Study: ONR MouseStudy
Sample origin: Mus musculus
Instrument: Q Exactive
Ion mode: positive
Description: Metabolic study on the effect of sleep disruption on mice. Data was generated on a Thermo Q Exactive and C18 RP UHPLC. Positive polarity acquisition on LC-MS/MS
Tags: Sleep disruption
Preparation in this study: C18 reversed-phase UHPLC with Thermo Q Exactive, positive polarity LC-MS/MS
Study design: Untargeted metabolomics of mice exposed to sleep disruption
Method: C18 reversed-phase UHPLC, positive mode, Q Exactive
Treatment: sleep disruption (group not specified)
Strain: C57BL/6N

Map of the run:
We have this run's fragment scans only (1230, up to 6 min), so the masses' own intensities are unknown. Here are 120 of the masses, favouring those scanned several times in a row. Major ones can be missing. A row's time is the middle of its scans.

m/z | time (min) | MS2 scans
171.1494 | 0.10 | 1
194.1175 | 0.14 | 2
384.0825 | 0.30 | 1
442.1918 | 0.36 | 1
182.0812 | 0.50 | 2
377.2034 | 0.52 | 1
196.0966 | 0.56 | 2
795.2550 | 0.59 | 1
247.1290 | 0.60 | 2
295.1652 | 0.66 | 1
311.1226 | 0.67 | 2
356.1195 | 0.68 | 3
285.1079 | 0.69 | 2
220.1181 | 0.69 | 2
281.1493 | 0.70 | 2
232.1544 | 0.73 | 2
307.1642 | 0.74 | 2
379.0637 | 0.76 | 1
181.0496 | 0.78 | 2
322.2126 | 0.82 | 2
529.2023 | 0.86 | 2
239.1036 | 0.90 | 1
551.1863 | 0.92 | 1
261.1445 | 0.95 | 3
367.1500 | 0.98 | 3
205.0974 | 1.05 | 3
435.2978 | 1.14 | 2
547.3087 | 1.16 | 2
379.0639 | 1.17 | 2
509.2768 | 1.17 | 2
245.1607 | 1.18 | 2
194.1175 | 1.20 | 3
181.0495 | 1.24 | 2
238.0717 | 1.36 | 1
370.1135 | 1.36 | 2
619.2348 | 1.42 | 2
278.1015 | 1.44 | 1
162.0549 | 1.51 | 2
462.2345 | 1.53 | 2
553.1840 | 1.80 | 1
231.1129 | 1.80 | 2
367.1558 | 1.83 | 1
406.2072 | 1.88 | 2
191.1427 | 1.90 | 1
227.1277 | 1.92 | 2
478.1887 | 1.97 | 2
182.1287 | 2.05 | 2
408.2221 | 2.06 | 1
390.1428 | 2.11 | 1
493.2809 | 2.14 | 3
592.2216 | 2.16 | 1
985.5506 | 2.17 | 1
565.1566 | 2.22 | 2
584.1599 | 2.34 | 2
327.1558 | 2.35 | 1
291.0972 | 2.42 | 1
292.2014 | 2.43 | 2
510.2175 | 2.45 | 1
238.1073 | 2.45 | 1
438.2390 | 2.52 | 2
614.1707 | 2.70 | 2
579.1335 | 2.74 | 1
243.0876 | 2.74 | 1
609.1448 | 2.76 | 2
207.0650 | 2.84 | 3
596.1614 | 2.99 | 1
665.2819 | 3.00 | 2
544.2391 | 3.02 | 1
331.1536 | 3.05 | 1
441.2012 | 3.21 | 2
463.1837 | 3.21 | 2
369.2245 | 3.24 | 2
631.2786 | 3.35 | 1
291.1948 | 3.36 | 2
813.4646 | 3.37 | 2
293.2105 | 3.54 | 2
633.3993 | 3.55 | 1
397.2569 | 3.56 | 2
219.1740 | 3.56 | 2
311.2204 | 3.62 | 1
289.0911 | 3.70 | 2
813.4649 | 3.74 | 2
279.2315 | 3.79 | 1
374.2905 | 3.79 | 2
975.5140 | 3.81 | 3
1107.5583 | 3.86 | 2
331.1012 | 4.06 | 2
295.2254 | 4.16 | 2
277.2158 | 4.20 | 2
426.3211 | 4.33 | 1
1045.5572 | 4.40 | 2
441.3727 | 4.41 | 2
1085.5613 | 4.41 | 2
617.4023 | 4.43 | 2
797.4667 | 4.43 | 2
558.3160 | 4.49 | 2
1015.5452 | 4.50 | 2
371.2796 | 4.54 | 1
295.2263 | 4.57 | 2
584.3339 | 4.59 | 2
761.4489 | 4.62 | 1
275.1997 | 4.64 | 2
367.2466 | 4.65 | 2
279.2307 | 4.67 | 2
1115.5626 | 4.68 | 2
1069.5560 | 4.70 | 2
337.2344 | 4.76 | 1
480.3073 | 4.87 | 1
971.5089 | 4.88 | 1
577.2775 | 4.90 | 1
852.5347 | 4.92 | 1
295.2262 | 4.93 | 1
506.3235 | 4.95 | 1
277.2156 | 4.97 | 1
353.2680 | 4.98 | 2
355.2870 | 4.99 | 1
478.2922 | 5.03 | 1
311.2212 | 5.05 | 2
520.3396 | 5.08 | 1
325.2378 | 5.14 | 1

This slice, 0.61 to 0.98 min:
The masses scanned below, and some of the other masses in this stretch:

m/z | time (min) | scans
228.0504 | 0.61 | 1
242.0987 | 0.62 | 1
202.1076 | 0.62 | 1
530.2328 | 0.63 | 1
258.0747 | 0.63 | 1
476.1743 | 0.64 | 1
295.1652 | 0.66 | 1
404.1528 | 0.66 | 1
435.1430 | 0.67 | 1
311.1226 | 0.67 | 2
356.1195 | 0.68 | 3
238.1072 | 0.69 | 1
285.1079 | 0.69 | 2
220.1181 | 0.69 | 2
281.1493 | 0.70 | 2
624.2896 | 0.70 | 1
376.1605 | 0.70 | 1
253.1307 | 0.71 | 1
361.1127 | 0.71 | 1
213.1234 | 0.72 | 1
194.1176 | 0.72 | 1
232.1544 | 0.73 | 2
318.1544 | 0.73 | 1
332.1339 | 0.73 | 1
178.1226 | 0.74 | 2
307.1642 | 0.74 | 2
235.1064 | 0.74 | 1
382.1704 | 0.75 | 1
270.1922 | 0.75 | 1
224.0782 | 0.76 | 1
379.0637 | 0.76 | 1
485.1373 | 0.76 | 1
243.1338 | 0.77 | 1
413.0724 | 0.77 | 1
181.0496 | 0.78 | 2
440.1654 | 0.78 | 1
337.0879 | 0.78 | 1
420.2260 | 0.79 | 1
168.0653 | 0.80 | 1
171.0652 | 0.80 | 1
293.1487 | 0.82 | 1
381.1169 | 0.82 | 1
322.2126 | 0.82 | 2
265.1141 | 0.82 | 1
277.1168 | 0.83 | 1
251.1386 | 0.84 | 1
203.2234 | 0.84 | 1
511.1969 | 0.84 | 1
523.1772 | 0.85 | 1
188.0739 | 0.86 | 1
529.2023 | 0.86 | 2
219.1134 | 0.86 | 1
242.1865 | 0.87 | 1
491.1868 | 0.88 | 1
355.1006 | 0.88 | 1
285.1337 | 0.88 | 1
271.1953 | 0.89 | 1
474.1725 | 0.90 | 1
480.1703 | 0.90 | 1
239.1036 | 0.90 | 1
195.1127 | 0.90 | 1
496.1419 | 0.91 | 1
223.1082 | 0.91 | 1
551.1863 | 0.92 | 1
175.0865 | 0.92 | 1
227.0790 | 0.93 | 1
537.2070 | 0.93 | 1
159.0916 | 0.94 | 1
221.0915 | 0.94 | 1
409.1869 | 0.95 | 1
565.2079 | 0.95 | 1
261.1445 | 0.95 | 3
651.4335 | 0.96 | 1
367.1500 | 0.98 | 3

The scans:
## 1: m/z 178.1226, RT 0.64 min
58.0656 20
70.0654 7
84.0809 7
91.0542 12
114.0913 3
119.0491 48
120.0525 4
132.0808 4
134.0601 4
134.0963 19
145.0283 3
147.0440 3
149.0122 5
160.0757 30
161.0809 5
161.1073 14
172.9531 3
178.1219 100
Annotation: Ion formula C11H16NO+; adduct and structure open.
Peak assignments: 178.1219: C11H16NO+ precursor; 134.0963: C9H12N+; 134.0601: C8H8NO+; 132.0808: C9H10N+; 119.0491: C8H7O+; 114.0913: C6H12NO+; 91.0542: C7H7+; 84.0809: C5H10N+; 70.0654: C4H8N+; 58.0656: C3H8N+
Possible structures for C11H16NO [M]+ (probability): (2-formylphenyl)methyl-trimethylazanium, C[N+](C)(C)Cc1ccccc1C=O (40%); trimethyl(phenacyl)azanium, C[N+](C)(C)CC(=O)c1ccccc1 (23%); other (37%)

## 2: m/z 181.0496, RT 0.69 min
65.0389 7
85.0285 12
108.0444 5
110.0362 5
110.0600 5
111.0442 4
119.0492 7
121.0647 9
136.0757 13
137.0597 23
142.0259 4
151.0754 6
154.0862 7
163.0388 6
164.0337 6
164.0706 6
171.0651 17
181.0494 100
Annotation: Tentatively Syringic acid, COc1cc(C(=O)O)cc(OC)c1O (C9H10O5, [M+H-H2O]+).
Peak assignments: 181.0494: C9H9O4+ precursor; 163.0388: C9H7O3+; 142.0259: C6H6O4+•; 137.0597: C8H9O2+; 119.0492: C8H7O+; 111.0442: C6H7O2+; 110.0362: C6H6O2+•; 85.0285: C4H5O2+; 65.0389: C5H5+
Possible structures for C9H10O5 [M+H-H2O]+ (probability): Syringic acid, COc1cc(C(=O)O)cc(OC)c1O (51%); other (49%)

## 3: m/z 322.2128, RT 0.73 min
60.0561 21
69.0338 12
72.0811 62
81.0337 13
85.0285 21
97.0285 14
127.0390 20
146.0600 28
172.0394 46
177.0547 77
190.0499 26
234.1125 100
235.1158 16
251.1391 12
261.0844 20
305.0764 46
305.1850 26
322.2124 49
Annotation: Likely formula C17H27N3O3 ([M+H]+, ion C17H28N3O3+).
Peak assignments: 322.2124: C17H28N3O3+ precursor; 305.1850: C17H25N2O3+; 251.1391: C13H19N2O3+; 234.1125: C13H16NO3+; 177.0547: C10H9O3+; 172.0394: C10H6NO2+; 146.0600: C9H8NO+; 127.0390: C6H7O3+; 97.0285: C5H5O2+; 85.0285: C4H5O2+; 81.0337: C5H5O+; 72.0811: C4H10N+; 69.0338: C4H5O+
Possible structures for C17H27N3O3 [M+H]+ (probability): COc1cc(C=CC(=O)NCCCCNCCCN)ccc1O (22%); COc1cc(C=CC(=O)NCCCNCCCCN)ccc1O (in silico) (11%); other (67%)

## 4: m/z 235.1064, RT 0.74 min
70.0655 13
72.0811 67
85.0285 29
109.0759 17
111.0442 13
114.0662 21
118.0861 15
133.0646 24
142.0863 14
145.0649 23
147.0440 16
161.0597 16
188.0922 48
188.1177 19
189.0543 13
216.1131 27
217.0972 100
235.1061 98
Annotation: Tentative composition C10H16N2NaO3+. This ion alone may not settle the call.
Peak assignments: 235.1061: C10H16N2NaO3+ precursor; 188.0922: C9H13N2NaO+•; 161.0597: C10H9O2+; 147.0440: C9H7O2+; 145.0649: C10H9O+; 142.0863: C7H12NO2+; 133.0646: C9H9O+; 118.0861: C5H12NO2+; 111.0442: C6H7O2+; 109.0759: C6H9N2+; 85.0285: C4H5O2+; 72.0811: C4H10N+; 70.0655: C4H8N+

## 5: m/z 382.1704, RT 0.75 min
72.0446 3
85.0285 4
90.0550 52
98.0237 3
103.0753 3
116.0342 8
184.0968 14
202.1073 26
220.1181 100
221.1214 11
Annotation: Tentatively CC(C)(COC1OC(CO)C(O)C(O)C1O)C(O)C(=O)NCCC(=O)O or a related isomer (C15H27NO10, [M+H]+).
Peak assignments: 220.1181: C9H18NO5+; 202.1073: C9H16NO4+; 184.0968: C9H14NO3+; 116.0342: C4H6NO3+; 90.0550: C3H8NO2+; 85.0285: C4H5O2+
Possible structures for C15H27NO10 [M+H]+ (probability): CC(C)(COC1OC(CO)C(O)C(O)C1O)C(O)C(=O)NCCC(=O)O (23%); other (77%)

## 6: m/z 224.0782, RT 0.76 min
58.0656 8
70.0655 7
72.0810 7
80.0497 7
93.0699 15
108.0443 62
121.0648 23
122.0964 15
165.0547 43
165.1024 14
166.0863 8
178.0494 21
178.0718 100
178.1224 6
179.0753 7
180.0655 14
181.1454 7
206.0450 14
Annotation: Tentative composition C8H10N5O3+. This spectrum alone may not be enough to confirm it.
Peak assignments: 178.0718: C7H8N5O+; 178.0494: C7H6N4O2+•; 108.0443: C6H6NO+; 80.0497: C5H6N+; 70.0655: C4H8N+
Possible structures for C8H9N5O3 [M+H]+ (probability): 2-[(6-oxo-1,7-dihydropurin-2-yl)amino]propanoic acid, CC(Nc1nc2nc[nH]c2c(=O)[nH]1)C(=O)O (27%); N2-Carboxyethyl-guanine, O=C(O)CCNc1nc2nc[nH]c2c(=O)[nH]1 (15%); other (58%)

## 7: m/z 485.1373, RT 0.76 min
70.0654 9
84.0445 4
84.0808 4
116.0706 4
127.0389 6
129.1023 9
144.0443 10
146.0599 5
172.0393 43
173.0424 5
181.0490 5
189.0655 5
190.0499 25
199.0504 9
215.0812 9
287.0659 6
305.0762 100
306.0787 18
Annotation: Mass differences fit C6H12O6 to 305.0762. Fragments with one fitting formula: 70.0654 C4H8N+. Formula candidates: C18H26N2NaO12+ 0.09.

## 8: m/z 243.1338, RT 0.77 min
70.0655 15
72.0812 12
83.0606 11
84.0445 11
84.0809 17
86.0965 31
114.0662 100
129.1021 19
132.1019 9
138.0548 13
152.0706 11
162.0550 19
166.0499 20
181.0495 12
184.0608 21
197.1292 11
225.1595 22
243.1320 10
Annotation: Tentative composition C11H19N2O4+.
Peak assignments: 243.1320: C11H19N2O4+ precursor; 197.1292: C10H17N2O2+; 184.0608: C8H10NO4+; 166.0499: C8H8NO3+; 162.0550: C9H8NO2+; 152.0706: C8H10NO2+; 138.0548: C7H8NO2+; 132.1019: C6H14NO2+; 129.1021: C6H13N2O+; 86.0965: C5H12N+; 84.0809: C5H10N+; 84.0445: C4H6NO+; 83.0606: C4H7N2+; 72.0812: C4H10N+; 70.0655: C4H8N+

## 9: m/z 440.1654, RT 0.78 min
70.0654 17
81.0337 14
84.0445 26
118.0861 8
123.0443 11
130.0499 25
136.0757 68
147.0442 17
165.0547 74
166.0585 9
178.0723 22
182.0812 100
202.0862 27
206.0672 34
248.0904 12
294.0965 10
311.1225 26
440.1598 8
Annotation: Likely formula C19H25N3O9 ([M+H]+, ion C19H26N3O9+). Likely class: Carboxylic acids and derivatives.
Peak assignments: 311.1225: C14H19N2O6+; 294.0965: C14H16NO6+; 248.0904: C13H14NO4+; 206.0672: C7H12NO6+; 202.0862: C12H12NO2+; 182.0812: C9H12NO3+; 165.0547: C9H9O3+; 147.0442: C9H7O2+; 136.0757: C8H10NO+; 130.0499: C5H8NO3+; 123.0443: C7H7O2+; 118.0861: C5H12NO2+; 84.0445: C4H6NO+; 81.0337: C5H5O+; 70.0654: C4H8N+
Possible structures for C19H25N3O9 [M+H]+ (probability): NC(CCC(=O)NC(CCC(=O)NC(Cc1ccc(O)cc1)C(=O)O)C(=O)O)C(=O)O (in silico) (15%); NC(CCC(=O)NC(CCC(=O)O)C(=O)NC(Cc1ccc(O)cc1)C(=O)O)C(=O)O (in silico) (3%); other (82%)

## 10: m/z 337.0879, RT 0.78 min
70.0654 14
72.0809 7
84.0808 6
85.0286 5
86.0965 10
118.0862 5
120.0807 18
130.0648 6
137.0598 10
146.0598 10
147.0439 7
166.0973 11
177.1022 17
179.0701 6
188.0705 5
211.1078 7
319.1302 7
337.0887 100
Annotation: Fragments with one fitting formula: 130.0648 C9H8N+, 120.0807 C8H10N+, 118.0862 C5H12NO2+, 86.0965 C5H12N+, 85.0286 C4H5O2+, 84.0808 C5H10N+, 72.0809 C4H10N+, 70.0654 C4H8N+. Formula candidates: C11H17N2O10+ 0.21.

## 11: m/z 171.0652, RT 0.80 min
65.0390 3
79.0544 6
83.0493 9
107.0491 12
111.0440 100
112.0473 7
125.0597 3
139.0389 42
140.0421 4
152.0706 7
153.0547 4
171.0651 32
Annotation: Level 3: related to the [M+H]+ ion of 2,6-Dimethoxy-4-methylphenol, COc1cc(C)cc(OC)c1O, with +O -CH2 (+1.9793 Da). So [M+H]+ of C8H10O4. The scaffold is a hypothesis.
Peak assignments: 171.0651: C8H11O4+ precursor; 139.0389: C7H7O3+; 111.0440: C6H7O2+; 107.0491: C7H7O+; 83.0493: C5H7O+; 79.0544: C6H7+; 65.0390: C5H5+

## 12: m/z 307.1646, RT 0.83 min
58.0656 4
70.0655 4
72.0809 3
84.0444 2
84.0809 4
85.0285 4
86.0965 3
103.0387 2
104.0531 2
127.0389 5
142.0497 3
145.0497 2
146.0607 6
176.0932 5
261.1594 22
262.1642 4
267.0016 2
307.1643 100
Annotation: Mass differences fit CH2O2 to 261.1594. Formula candidates: C16H23N2O4+ 0.88. Top candidate: [M+H]+ of C16H22N2O4. Assuming C16H23N2O4+: fragment formulas: 261.1594 C15H21N2O2+, 146.0607 C9H8NO+, 145.0497 C6H9O4+, 142.0497 C6H8NO3+, 127.0389 C6H7O3+, 103.0387 C4H7O3+, 86.0965 C5H12N+, 85.0285 C4H5O2+, 84.0809 C5H10N+, 84.0444 C4H6NO+, 72.0809 C4H10N+, 70.0655 C4H8N+, 58.0656 C3H8N+.

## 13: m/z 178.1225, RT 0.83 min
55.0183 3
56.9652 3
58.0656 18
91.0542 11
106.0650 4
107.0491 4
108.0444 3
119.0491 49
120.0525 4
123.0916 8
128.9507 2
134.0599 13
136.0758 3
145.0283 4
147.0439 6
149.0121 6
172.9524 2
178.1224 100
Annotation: Likely formula C11H15NO ([M+H]+, ion C11H16NO+).
Peak assignments: 178.1224: C11H16NO+ precursor; 136.0758: C8H10NO+; 134.0599: C8H8NO+; 119.0491: C8H7O+; 108.0444: C6H6NO+; 107.0491: C7H7O+; 106.0650: C7H8N+; 91.0542: C7H7+; 58.0656: C3H8N+; 55.0183: C3H3O+
Possible structures (probability): Deterenol, CC(C)NCC(O)c1ccc(O)cc1 as [M+H-H2O]+ (7%); [(E)-2-(4-hydroxyphenyl)ethenyl]-trimethylazanium, C[N+](C)(C)C=Cc1ccc(O)cc1 as [M]+ (4%); other (89%)

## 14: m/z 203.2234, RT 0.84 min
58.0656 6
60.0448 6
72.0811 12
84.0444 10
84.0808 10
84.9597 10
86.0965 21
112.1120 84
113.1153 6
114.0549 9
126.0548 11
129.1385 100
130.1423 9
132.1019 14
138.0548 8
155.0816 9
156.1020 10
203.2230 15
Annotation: [M+H]+ of C10H26N4: Spermine, NCCCNCCCCNCCCN. Likely class: Organonitrogen compounds.
Peak assignments: 203.2230: C10H27N4+ precursor; 129.1385: C7H17N2+; 86.0965: C5H12N+; 84.0808: C5H10N+; 72.0811: C4H10N+; 58.0656: C3H8N+
Possible structures for C10H26N4 [M+H]+ (probability): Spermine, NCCCNCCCCNCCCN (93%); other (7%)

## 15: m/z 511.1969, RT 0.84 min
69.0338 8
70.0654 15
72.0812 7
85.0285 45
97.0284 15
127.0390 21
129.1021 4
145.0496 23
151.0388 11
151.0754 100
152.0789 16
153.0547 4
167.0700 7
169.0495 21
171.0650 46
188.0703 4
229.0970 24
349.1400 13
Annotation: Fragments with one fitting formula: 85.0285 C4H5O2+, 72.0812 C4H10N+, 70.0654 C4H8N+, 69.0338 C4H5O+.

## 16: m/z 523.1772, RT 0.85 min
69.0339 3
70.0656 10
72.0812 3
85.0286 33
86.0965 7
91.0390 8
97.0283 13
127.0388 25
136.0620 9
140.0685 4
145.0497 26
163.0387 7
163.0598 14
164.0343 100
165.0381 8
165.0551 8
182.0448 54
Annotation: [M+NH4]+ of C20H27NO14; probably DIBOA + O-Hex-Hex, O=C1C(OC2OC(CO)C(OC3OC(CO)C(O)C(O)C3O)C(O)C2O)Oc2ccccc2N1O or a near isomer. Likely class: Benzoxazines.
Peak assignments: 182.0448: C8H8NO4+; 165.0551: C9H9O3+; 164.0343: C8H6NO3+; 163.0598: C6H11O5+; 163.0387: C9H7O3+; 145.0497: C6H9O4+; 127.0388: C6H7O3+; 97.0283: C5H5O2+; 91.0390: C3H7O3+; 86.0965: C5H12N+; 85.0286: C4H5O2+; 70.0656: C4H8N+
Possible structures for C20H27NO14 [M+NH4]+ (probability): DIBOA + O-Hex-Hex, O=C1C(OC2OC(CO)C(OC3OC(CO)C(O)C(O)C3O)C(O)C2O)Oc2ccccc2N1O (23%); O=C1C(OC2OC(COC3OC(CO)C(O)C(O)C3O)C(O)C(O)C2O)Oc2ccccc2N1O (in silico) (3%); other (74%)

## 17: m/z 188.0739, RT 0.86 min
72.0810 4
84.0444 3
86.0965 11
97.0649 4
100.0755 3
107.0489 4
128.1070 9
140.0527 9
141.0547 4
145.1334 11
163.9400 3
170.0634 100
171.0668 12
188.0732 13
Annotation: Likely formula C8H13NO2S ([M+H]+, ion C8H14NO2S+).
Peak assignments: 188.0732: C8H14NO2S+ precursor; 170.0634: C8H12NOS+; 140.0527: C7H10NS+; 128.1070: C7H14NO+; 107.0489: C7H7O+; 97.0649: C6H9O+; 86.0965: C5H12N+; 72.0810: C4H10N+

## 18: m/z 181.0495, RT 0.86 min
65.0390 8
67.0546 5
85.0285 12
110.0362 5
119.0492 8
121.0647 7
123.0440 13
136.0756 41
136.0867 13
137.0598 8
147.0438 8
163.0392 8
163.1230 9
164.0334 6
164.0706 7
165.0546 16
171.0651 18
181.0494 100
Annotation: Ion formula C9H9O4+; adduct and structure open.

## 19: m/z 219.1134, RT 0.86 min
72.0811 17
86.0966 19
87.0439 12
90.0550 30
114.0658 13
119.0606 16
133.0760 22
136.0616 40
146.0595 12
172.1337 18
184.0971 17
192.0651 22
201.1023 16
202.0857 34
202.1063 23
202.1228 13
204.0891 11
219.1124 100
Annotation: Tentative composition C12H15N2O2+.
Peak assignments: 219.1124: C12H15N2O2+ precursor; 202.0857: C12H12NO2+; 201.1023: C12H13N2O+; 146.0595: C9H8NO+; 133.0760: C8H9N2+; 119.0606: C7H7N2+; 90.0550: C3H8NO2+; 87.0439: C4H7O2+; 72.0811: C4H10N+

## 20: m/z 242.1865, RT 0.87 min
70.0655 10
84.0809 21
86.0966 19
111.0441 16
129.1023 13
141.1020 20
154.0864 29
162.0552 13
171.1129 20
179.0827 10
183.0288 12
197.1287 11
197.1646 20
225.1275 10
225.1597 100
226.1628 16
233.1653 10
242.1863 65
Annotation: Tentative composition C12H24N3O2+.
Peak assignments: 242.1863: C12H24N3O2+ precursor; 225.1597: C12H21N2O2+; 197.1646: C11H21N2O+; 197.1287: C10H17N2O2+; 171.1129: C8H15N2O2+; 154.0864: C8H12NO2+; 141.1020: C7H13N2O+; 129.1023: C6H13N2O+; 111.0441: C6H7O2+; 86.0966: C5H12N+; 84.0809: C5H10N+; 70.0655: C4H8N+
Possible structures for C12H23N3O2 [M+H]+ (probability): 3-(4-aminobutyl)-6-(2-methylpropyl)piperazine-2,5-dione, CC(C)CC1NC(=O)C(CCCCN)NC1=O (23%); other (77%)

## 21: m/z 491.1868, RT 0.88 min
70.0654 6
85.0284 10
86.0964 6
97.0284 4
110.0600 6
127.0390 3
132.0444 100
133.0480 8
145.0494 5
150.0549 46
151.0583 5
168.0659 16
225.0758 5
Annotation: Likely formula C20H27NO12 ([M+NH4]+, ion C20H31N2O12+). Likely class: Organooxygen compounds.
Peak assignments: 225.0758: C11H13O5+; 168.0659: C8H10NO3+; 150.0549: C8H8NO2+; 145.0494: C6H9O4+; 132.0444: C8H6NO+; 110.0600: C6H8NO+; 86.0964: C5H12N+; 85.0284: C4H5O2+; 70.0654: C4H8N+

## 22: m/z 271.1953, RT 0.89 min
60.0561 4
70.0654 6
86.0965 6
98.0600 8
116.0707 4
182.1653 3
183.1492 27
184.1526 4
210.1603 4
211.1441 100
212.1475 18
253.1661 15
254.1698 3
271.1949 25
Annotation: Fragments with one fitting formula: 86.0965 C5H12N+, 70.0654 C4H8N+.

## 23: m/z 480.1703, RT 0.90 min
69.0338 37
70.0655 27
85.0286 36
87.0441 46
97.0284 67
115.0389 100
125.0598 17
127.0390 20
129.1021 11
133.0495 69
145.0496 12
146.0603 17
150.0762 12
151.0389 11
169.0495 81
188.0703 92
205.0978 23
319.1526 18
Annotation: Ion formula C19H30NO13+; adduct and structure open. Likely class: Tannins.
Peak assignments: 319.1526: C18H23O5+; 188.0703: C11H10NO2+; 169.0495: C8H9O4+; 151.0389: C8H7O3+; 150.0762: C5H12NO4+; 145.0496: C6H9O4+; 133.0495: C5H9O4+; 127.0390: C6H7O3+; 125.0598: C7H9O2+; 115.0389: C5H7O3+; 97.0284: C5H5O2+; 87.0441: C4H7O2+; 85.0286: C4H5O2+; 69.0338: C4H5O+

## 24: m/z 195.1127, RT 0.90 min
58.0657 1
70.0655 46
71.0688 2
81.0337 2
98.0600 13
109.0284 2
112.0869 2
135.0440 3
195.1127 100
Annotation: Tentatively O=C1C2CCCN2C(=O)C2CCCN12 or a related isomer (C10H14N2O2, [M+H]+).
Peak assignments: 195.1127: C10H15N2O2+ precursor; 135.0440: C8H7O2+; 109.0284: C6H5O2+; 98.0600: C5H8NO+; 81.0337: C5H5O+; 70.0655: C4H8N+

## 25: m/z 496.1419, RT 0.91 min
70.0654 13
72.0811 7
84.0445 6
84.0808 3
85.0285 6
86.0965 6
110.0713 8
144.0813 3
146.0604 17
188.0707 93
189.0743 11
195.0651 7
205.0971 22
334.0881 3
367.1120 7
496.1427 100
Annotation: Appears at about the same time as scan 21, and together they fit one molecule, C20H27NO12, as [M+NH4]+ there and [M+Na]+ here. That would make the ion C20H27NNaO12+.
Peak assignments: 496.1427: C20H27NNaO12+ precursor; 195.0651: C10H11O4+; 188.0707: C11H10NO2+; 146.0604: C9H8NO+; 86.0965: C5H12N+; 85.0285: C4H5O2+; 84.0445: C4H6NO+; 72.0811: C4H10N+; 70.0654: C4H8N+

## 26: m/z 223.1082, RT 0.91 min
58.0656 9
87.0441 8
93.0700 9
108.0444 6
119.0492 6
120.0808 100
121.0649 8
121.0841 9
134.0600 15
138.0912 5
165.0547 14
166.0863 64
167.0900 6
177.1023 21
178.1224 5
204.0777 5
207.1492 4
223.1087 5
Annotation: [M+H]+ of Glycyl-L-phenylalanine (C11H14N2O3); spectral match. NCC(=O)NC(Cc1ccccc1)C(=O)O.
Peak assignments: 223.1087: C11H15N2O3+ precursor; 177.1023: C10H13N2O+; 166.0863: C9H12NO2+; 165.0547: C9H9O3+; 138.0912: C8H12NO+; 134.0600: C8H8NO+; 121.0649: C8H9O+; 120.0808: C8H10N+ phenylalanine immonium; 119.0492: C8H7O+; 108.0444: C6H6NO+; 93.0700: C7H9+; 87.0441: C4H7O2+; 58.0656: C3H8N+

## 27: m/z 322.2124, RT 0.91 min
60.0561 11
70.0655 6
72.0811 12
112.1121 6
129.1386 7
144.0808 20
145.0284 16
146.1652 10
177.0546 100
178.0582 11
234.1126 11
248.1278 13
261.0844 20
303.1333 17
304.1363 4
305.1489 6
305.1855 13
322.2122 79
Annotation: Likely formula C17H27N3O3 ([M+H]+, ion C17H28N3O3+).
Peak assignments: 322.2122: C17H28N3O3+ precursor; 305.1855: C17H25N2O3+; 248.1278: C14H18NO3+; 234.1126: C13H16NO3+; 177.0546: C10H9O3+; 146.1652: C7H20N3+; 145.0284: C9H5O2+; 144.0808: C10H10N+; 129.1386: C7H17N2+; 112.1121: C7H14N+; 72.0811: C4H10N+; 70.0655: C4H8N+

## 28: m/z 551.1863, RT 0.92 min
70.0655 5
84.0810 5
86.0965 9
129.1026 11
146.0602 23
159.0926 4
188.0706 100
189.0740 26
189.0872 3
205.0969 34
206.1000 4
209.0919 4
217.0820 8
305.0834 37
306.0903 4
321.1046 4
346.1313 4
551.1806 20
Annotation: Likely formula C23H32N2O12 ([M+Na]+, ion C23H32N2NaO12+). This ion alone may not settle the call.
Peak assignments: 551.1806: C23H32N2NaO12+ precursor; 217.0820: C8H13N2O5+; 209.0919: C10H13N2O3+; 205.0969: C11H13N2O2+; 188.0706: C11H10NO2+; 146.0602: C9H8NO+; 129.1026: C6H13N2O+; 86.0965: C5H12N+; 84.0810: C5H10N+; 70.0655: C4H8N+

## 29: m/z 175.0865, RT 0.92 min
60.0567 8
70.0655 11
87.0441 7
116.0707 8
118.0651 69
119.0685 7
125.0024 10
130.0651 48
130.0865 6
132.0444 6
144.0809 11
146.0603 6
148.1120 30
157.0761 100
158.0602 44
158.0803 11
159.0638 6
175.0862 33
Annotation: Ion formula C10H11N2O+; adduct and structure open. May be an in-source fragment.
Peak assignments: 175.0862: C10H11N2O+ precursor; 158.0602: C10H8NO+; 157.0761: C10H9N2+; 146.0603: C9H8NO+; 132.0444: C8H6NO+; 130.0651: C9H8N+; 118.0651: C8H8N+; 70.0655: C4H8N+

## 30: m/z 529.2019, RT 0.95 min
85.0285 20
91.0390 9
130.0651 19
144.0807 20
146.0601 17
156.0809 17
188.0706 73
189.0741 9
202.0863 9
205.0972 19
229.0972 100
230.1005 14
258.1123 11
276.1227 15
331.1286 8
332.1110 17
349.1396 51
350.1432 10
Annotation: Comes out with scan 28, and the two masses fit one molecule, C23H32N2O12, as [M+Na]+ there and [M+H]+ here. So this ion is probably C23H33N2O12+.
Peak assignments: 349.1396: C17H21N2O6+; 332.1110: C17H18NO6+; 331.1286: C17H19N2O5+; 276.1227: C15H18NO4+; 258.1123: C15H16NO3+; 229.0972: C13H13N2O2+; 205.0972: C11H13N2O2+; 202.0863: C12H12NO2+; 188.0706: C11H10NO2+; 156.0809: C11H10N+; 146.0601: C9H8NO+; 144.0807: C10H10N+; 130.0651: C9H8N+; 91.0390: C3H7O3+; 85.0285: C4H5O2+

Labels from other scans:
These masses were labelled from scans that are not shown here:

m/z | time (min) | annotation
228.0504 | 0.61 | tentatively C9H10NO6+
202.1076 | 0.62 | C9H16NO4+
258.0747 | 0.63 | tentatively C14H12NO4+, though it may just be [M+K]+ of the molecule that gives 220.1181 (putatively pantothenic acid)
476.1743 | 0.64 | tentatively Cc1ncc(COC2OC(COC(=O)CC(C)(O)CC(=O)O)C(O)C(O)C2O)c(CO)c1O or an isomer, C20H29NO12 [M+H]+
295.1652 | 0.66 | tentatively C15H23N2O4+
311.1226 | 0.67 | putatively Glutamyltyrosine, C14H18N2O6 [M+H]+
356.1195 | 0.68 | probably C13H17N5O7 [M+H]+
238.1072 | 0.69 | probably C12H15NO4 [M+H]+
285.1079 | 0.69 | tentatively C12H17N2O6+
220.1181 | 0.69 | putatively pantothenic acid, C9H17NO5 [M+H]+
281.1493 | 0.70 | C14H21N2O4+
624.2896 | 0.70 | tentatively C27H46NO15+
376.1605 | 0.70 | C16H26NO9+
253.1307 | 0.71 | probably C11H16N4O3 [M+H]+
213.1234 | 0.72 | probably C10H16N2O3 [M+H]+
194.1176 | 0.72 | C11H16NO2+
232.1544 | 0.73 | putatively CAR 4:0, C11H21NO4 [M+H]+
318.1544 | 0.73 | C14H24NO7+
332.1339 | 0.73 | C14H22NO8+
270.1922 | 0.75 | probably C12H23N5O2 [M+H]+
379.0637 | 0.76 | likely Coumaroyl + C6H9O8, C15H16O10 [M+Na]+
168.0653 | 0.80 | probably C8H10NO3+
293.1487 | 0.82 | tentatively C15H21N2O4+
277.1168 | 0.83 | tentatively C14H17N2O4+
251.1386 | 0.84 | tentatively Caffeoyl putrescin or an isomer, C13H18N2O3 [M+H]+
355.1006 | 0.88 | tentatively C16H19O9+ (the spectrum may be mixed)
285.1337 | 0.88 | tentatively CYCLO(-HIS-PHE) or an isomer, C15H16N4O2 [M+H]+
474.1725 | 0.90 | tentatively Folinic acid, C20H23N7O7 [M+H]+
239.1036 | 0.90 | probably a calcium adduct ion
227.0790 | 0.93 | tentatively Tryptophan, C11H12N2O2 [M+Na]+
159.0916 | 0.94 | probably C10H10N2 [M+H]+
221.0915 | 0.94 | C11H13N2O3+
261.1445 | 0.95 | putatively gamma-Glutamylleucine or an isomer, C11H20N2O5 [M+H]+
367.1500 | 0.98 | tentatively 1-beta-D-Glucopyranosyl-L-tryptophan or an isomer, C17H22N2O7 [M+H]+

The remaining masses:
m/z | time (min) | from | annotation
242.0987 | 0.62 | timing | probably [M+Na]+ of the molecule that gives 220.1181 (putatively pantothenic acid)
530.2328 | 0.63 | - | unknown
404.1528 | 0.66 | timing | probably [M+Na]+ of the molecule that gives 382.1704 (C15H27NO10)
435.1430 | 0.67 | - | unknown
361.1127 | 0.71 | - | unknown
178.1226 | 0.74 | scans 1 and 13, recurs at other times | probably C11H15NO [M+H]+ (perhaps background, or a peak's tail)
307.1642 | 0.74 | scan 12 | unknown
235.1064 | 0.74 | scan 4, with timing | probably [M+Na]+ of the molecule that gives 213.1234 (C10H16N2O3)
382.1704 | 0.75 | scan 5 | tentatively CC(C)(COC1OC(CO)C(O)C(O)C1O)C(O)C(=O)NCCC(=O)O or an isomer, C15H27NO10 [M+H]+
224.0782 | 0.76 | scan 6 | tentatively C8H10N5O3+
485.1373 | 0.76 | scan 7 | unknown
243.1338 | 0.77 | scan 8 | tentatively C11H19N2O4+
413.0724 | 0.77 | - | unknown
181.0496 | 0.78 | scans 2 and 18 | tentatively Syringic acid, C9H10O5 [M+H-H2O]+
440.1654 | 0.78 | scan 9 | probably C19H25N3O9 [M+H]+
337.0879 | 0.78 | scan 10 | unknown
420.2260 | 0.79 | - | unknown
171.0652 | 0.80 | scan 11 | probably C8H10O4 [M+H]+
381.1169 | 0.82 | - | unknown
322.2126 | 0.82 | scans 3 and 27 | probably C17H27N3O3 [M+H]+
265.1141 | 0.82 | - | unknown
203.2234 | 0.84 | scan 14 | Spermine, C10H26N4 [M+H]+
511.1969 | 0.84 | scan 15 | unknown
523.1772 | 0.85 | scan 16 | likely DIBOA + O-Hex-Hex or an isomer, C20H27NO14 [M+NH4]+
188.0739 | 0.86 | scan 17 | probably C8H13NO2S [M+H]+
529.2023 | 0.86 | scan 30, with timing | probably [M+H]+ of the molecule that gives 551.1863 (C23H32N2O12)
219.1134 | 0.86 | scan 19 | tentatively C12H15N2O2+
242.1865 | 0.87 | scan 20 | tentatively C12H24N3O2+
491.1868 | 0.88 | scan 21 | probably C20H27NO12 [M+NH4]+
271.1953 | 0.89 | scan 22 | unknown
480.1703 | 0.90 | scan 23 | C19H30NO13+
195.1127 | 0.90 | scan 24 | tentatively O=C1C2CCCN2C(=O)C2CCCN12 or an isomer, C10H14N2O2 [M+H]+
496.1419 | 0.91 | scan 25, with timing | probably [M+Na]+ of the molecule that gives 491.1868 (C20H27NO12)
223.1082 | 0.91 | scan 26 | putatively Glycyl-L-phenylalanine, C11H14N2O3 [M+H]+
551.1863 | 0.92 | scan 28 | probably C23H32N2O12 [M+Na]+
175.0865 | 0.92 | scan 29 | C10H11N2O+
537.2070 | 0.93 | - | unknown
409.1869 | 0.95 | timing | probably [2M+H]+ of the molecule that gives 227.0790 (tentatively Tryptophan)
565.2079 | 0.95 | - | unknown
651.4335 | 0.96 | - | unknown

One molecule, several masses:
- At 0.69 min, 2 masses probably come from one molecule, putatively pantothenic acid (C9H17NO5): 220.1181 [M+H]+ and 242.0987 [M+Na]+.
- At 0.72 min, 2 masses probably come from one molecule, C10H16N2O3: 213.1234 [M+H]+ and 235.1064 [M+Na]+.
- At 0.75 min, 2 masses probably come from one molecule, tentatively CC(C)(COC1OC(CO)C(O)C(O)C1O)C(O)C(=O)NCCC(=O)O or an isomer (C15H27NO10): 382.1704 [M+H]+ and 404.1528 [M+Na]+.
- At 0.88 min, 2 masses probably come from one molecule, C20H27NO12: 491.1868 [M+NH4]+ and 496.1419 [M+Na]+.
- At 0.92 min, 2 masses probably come from one molecule, C23H32N2O12: 551.1863 [M+Na]+ and 529.2023 [M+H]+.
- At 0.93 min, 2 masses probably come from one molecule, tentatively Tryptophan (C11H12N2O2): 227.0790 [M+Na]+ and 409.1869 [2M+H]+.